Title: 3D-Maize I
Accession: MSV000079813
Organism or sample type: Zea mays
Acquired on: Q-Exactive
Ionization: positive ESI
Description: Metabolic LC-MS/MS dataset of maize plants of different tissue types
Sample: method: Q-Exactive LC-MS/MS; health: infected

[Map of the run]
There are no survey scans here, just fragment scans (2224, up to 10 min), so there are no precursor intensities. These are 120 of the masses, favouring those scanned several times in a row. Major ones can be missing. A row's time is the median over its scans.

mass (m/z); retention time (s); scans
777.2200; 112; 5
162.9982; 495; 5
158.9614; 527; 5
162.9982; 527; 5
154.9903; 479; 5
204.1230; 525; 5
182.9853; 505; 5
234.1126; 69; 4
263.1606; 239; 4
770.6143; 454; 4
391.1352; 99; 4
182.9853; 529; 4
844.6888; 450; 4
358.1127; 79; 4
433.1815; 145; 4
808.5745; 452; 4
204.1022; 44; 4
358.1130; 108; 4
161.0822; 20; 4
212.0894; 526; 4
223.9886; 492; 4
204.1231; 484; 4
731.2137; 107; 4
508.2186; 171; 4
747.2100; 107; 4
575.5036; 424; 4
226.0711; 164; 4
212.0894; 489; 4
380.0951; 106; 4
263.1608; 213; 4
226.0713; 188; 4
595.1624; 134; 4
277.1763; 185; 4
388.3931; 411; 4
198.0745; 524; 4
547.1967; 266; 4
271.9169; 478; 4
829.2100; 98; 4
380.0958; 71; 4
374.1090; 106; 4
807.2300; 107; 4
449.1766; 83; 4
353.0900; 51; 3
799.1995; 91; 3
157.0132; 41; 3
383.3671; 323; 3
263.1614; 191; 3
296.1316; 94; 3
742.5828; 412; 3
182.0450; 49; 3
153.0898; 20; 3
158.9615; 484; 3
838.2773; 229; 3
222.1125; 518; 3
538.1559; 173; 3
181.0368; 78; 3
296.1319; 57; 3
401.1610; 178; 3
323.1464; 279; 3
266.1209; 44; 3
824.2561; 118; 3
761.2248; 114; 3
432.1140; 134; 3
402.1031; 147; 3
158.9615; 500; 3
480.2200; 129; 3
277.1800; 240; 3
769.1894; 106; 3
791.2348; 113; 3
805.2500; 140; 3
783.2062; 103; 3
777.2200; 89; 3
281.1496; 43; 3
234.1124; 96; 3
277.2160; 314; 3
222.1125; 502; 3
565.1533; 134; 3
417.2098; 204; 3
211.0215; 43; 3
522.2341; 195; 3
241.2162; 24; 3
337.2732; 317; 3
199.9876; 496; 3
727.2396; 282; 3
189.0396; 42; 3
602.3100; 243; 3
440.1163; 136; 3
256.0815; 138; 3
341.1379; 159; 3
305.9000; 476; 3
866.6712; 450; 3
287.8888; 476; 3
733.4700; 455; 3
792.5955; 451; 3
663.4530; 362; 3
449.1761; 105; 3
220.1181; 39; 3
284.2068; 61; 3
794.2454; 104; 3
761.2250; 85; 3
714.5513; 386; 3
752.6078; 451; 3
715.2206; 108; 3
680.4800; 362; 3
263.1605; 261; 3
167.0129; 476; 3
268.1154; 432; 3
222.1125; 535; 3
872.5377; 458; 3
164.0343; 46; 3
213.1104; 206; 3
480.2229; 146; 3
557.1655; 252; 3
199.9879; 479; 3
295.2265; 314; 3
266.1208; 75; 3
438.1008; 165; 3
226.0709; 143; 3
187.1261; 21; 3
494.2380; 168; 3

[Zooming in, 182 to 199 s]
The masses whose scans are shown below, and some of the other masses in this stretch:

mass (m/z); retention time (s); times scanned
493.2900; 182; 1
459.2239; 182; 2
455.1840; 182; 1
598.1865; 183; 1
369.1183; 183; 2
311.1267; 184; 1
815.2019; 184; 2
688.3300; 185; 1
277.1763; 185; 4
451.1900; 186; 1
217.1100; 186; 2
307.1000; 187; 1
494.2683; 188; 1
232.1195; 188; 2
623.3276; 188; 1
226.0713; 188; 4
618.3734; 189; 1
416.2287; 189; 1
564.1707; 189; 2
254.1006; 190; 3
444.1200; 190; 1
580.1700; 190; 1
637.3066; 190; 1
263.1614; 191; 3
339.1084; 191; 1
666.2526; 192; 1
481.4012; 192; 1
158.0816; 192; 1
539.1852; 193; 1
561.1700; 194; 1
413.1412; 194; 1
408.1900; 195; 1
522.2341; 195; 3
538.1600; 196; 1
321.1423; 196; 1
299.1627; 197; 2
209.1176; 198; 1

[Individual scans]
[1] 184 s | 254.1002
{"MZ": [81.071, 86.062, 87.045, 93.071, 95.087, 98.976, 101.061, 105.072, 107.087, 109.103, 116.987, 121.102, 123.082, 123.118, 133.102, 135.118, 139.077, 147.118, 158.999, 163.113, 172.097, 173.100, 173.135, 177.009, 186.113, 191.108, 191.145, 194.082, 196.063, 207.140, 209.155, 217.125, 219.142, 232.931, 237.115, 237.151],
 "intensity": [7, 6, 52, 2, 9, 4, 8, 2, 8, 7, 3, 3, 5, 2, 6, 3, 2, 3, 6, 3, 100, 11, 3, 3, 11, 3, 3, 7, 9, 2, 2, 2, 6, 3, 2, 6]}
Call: C10H17NNaO5+; most likely C10H17NO5 as [M+Na]+. No structure assigned. Confidence 0.91. Class: Carboxylic acids and derivatives. Another ion of the same compound would help confirm this.
Peaks: 87.045 C4H7O2+; 123.082 C8H11O+; 133.102 C10H13+; 172.097 C8H14NO3+ (loss of C2H3NaO2); 186.113 C9H16NO3+ (loss of CHNaO2); 194.082 C10H12NO3+

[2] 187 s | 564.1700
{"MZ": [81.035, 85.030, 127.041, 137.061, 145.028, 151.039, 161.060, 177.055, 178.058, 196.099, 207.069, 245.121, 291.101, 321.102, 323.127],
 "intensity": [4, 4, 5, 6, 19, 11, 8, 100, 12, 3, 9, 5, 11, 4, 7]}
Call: The ion is C26H30NO13+. This scan alone may not settle the call. Confidence 0.93.
Peaks: 145.028 C9H5O2+; 151.039 C8H7O3+; 161.060 C10H9O2+; 177.055 C10H9O3+; 321.102 C9H21O12+

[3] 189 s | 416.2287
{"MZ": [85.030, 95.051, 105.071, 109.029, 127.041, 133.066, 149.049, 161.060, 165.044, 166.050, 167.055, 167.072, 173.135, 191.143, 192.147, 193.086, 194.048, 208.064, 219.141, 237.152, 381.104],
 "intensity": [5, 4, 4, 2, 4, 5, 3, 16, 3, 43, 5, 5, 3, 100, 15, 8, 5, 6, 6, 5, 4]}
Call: Tentative composition C20H34NO8+. The call may need more than this one scan. Confidence 0.64.
Peaks: 161.060 C10H9O2+; 166.050 C8H8NO3+; 191.143 C13H19O+; 193.086 C11H13O3+

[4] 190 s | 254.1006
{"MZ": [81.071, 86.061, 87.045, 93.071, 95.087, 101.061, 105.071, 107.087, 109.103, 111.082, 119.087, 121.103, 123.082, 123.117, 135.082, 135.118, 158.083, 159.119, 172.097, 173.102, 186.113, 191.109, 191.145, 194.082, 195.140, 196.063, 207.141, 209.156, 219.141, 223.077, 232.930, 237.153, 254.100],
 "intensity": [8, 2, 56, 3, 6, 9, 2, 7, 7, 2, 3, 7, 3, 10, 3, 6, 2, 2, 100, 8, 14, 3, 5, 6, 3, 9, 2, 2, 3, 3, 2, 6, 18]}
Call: C10H17NNaO5+; most likely C10H17NO5 as [M+Na]+. No structure assigned. Confidence 0.89. Class: Carboxylic acids and derivatives. Another ion of the same compound would help confirm this.
Peaks: 87.045 C4H7O2+; 123.117 C9H15+; 172.097 C8H14NO3+ (loss of C2H3NaO2); 186.113 C9H16NO3+ (loss of CHNaO2); 194.082 C10H12NO3+; 254.100 C10H17NNaO5+ precursor

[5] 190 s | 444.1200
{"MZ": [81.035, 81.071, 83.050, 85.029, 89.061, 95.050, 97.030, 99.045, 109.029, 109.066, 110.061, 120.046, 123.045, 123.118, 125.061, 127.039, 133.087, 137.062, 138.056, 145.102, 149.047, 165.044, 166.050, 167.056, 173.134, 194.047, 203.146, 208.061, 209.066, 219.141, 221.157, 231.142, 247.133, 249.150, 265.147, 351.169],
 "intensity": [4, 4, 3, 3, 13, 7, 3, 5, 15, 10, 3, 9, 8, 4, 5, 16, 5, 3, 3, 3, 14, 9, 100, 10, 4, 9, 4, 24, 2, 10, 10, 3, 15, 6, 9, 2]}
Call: Small ions: 109.029 C6H5O2+, 95.050 C6H7O+.

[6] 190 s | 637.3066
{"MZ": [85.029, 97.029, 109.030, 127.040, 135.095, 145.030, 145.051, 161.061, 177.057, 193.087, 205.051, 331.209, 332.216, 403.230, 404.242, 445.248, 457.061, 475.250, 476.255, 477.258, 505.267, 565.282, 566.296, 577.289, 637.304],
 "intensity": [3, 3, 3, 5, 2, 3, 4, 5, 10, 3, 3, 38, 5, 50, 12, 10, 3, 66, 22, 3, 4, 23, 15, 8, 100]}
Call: Neutral losses: C2H4O2 to 577.289. Small ions: 145.051 C7H5N4+.

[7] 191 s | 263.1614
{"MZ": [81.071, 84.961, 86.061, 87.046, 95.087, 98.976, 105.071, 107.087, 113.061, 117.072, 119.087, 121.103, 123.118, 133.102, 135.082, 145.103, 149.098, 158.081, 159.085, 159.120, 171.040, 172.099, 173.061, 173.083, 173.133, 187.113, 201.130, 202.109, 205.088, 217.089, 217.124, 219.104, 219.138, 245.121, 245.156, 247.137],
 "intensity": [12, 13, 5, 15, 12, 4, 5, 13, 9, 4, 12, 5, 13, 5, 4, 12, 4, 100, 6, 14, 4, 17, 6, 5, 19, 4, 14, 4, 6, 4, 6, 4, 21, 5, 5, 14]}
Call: Tentative composition C11H23N2O5+. This scan alone may not settle the call.

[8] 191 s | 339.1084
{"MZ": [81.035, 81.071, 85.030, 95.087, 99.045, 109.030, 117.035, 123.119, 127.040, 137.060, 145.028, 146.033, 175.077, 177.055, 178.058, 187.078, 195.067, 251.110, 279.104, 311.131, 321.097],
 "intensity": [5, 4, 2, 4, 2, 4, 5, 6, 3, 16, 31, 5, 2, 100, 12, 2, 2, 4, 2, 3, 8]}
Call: Tentative composition C16H19O8+. This scan alone may not settle the call. Confidence 0.88.
Peaks: 137.060 C8H9O2+; 145.028 C9H5O2+; 177.055 C10H9O3+; 321.097 C16H17O7+ (loss of H2O)

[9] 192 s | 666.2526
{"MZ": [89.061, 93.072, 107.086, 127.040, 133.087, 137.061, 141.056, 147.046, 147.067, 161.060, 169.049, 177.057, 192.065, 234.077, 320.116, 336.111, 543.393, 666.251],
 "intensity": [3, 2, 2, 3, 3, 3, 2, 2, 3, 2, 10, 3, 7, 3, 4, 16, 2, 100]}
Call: Small ions: 141.056 C7H9O3+, 137.061 C8H9O2+, 107.086 C8H11+.

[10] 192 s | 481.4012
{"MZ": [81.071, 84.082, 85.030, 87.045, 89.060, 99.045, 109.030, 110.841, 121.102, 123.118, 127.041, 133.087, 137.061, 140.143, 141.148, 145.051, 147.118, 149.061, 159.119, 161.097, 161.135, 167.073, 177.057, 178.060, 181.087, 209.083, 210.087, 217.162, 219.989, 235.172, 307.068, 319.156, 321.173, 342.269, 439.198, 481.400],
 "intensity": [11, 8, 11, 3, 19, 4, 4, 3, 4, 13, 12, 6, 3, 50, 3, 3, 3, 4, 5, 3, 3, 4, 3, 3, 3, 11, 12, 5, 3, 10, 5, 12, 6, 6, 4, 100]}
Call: Tentative composition C28H53N2O4+. This scan alone may not settle the call.

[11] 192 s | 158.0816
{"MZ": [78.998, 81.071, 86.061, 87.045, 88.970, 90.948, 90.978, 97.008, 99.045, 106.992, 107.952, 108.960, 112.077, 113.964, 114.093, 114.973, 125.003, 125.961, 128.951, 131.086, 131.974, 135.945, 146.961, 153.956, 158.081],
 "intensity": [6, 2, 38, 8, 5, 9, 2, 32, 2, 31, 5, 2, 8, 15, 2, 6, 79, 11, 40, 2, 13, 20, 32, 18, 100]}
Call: The ion is C7H12NO3+. Another ion of the same compound would help confirm this. Some main peaks are unassigned, so the spectrum may be mixed.

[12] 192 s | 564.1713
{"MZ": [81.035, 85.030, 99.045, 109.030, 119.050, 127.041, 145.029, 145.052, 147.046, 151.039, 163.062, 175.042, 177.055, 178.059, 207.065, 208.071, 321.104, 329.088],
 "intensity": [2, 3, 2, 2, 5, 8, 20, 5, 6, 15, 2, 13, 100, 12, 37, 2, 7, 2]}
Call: The ion is C26H30NO13+. This scan alone may not settle the call. Confidence 0.91.
Peaks: 119.050 C8H7O+; 145.029 C9H5O2+; 151.039 C8H7O3+; 177.055 C10H9O3+; 207.065 C11H11O4+; 321.104 C9H21O12+

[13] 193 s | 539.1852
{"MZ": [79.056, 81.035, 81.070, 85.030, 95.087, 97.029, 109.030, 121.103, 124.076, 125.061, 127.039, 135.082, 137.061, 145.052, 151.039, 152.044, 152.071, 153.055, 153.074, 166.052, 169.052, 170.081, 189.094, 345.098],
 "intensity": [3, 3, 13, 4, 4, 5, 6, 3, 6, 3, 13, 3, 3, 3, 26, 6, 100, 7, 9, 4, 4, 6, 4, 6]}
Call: Small ions: 153.055 C8H9O3+, 127.039 C6H7O3+, 124.076 C7H10NO+, 97.029 C5H5O2+, 81.070 C6H9+.

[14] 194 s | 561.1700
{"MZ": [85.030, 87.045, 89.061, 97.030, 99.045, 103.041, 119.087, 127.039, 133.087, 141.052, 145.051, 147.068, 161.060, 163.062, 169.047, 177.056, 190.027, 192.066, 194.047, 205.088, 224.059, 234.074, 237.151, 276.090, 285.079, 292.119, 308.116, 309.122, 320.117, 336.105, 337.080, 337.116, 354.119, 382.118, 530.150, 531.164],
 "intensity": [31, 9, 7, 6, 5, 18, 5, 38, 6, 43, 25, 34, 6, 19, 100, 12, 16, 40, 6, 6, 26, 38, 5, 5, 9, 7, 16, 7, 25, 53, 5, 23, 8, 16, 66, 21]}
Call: Small ions: 145.051 C7H5N4+, 127.039 C6H7O3+.

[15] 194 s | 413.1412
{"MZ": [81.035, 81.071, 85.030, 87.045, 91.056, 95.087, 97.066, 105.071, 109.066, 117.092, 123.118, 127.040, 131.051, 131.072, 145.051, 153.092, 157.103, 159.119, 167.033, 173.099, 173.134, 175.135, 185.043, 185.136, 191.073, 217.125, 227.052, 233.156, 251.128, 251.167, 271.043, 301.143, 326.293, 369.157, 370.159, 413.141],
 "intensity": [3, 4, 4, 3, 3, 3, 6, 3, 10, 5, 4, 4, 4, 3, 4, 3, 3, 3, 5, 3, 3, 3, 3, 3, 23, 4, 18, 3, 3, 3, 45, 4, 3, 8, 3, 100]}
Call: Tentative composition C17H26NaO10+. This scan alone may not settle the call. Confidence 0.78.
Peaks: 81.071 C6H9+; 85.030 C4H5O2+; 97.066 C6H9O+; 123.118 C9H15+; 127.040 C6H7O3+; 153.092 C9H13O2+; 167.033 C8H7O4+; 185.043 C6H10NaO5+; 227.052 C8H12NaO6+; 251.128 C14H19O4+; 271.043 C9H12NaO8+; 301.143 C16H22NaO4+; 413.141 C17H26NaO10+ precursor

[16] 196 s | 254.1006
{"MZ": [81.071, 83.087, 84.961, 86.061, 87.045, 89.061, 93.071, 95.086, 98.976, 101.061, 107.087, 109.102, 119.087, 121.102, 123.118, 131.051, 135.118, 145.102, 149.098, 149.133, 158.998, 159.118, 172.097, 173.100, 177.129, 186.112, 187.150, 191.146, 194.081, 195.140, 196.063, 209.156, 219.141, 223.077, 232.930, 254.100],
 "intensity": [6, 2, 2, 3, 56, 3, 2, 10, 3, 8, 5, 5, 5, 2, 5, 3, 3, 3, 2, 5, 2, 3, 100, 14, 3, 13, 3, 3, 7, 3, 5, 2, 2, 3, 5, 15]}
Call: C10H17NNaO5+; most likely C10H17NO5 as [M+Na]+. No structure assigned. Confidence 0.90. Class: Carboxylic acids and derivatives. Another ion of the same compound would help confirm this.
Peaks: 81.071 C6H9+; 87.045 C4H7O2+; 95.086 C7H11+; 109.102 C8H13+; 123.118 C9H15+; 172.097 C8H14NO3+ (loss of C2H3NaO2); 186.112 C9H16NO3+ (loss of CHNaO2); 194.081 C10H12NO3+; 254.100 C10H17NNaO5+ precursor

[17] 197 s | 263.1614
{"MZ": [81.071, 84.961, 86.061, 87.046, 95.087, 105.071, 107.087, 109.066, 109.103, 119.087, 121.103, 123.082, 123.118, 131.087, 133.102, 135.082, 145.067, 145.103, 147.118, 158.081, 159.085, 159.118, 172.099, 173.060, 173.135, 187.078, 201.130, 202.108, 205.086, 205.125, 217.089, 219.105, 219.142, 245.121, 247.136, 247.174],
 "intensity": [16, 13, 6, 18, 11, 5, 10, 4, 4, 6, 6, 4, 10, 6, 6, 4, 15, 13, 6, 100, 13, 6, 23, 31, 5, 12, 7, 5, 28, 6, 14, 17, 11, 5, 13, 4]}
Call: Tentative composition C11H23N2O5+. This scan alone may not settle the call. Some main peaks are unassigned, so the spectrum may be mixed.

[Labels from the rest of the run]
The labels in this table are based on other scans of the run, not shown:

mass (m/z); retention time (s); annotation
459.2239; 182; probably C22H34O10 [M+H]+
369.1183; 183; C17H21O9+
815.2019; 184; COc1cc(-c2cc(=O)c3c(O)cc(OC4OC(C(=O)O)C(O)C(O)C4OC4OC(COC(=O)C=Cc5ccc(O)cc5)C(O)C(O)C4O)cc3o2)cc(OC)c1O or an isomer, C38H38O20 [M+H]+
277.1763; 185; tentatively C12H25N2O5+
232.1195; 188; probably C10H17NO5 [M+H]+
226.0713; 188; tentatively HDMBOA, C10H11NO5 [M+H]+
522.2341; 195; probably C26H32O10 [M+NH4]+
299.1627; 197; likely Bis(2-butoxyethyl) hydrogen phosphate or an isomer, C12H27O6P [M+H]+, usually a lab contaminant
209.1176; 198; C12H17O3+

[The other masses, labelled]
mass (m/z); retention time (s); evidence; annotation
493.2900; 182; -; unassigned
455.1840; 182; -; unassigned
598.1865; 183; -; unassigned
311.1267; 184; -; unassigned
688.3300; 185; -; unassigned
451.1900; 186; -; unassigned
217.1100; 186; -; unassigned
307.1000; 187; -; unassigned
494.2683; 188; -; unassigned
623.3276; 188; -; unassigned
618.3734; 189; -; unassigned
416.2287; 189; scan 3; tentatively C20H34NO8+
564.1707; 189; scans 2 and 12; probably C26H30NO13+
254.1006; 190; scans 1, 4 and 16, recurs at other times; probably C10H17NO5 [M+Na]+ (perhaps background, or a peak's tail)
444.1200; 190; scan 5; unassigned
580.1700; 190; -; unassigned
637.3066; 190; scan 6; unassigned
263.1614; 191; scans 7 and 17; tentatively C11H23N2O5+
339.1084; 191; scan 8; tentatively C16H19O8+
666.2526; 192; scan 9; unassigned
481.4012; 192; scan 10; tentatively C28H53N2O4+
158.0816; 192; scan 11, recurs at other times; probably C7H12NO3+ (the spectrum may be mixed) (perhaps background, or a peak's tail)
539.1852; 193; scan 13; unassigned
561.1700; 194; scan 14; unassigned
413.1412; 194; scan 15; tentatively C17H26NaO10+
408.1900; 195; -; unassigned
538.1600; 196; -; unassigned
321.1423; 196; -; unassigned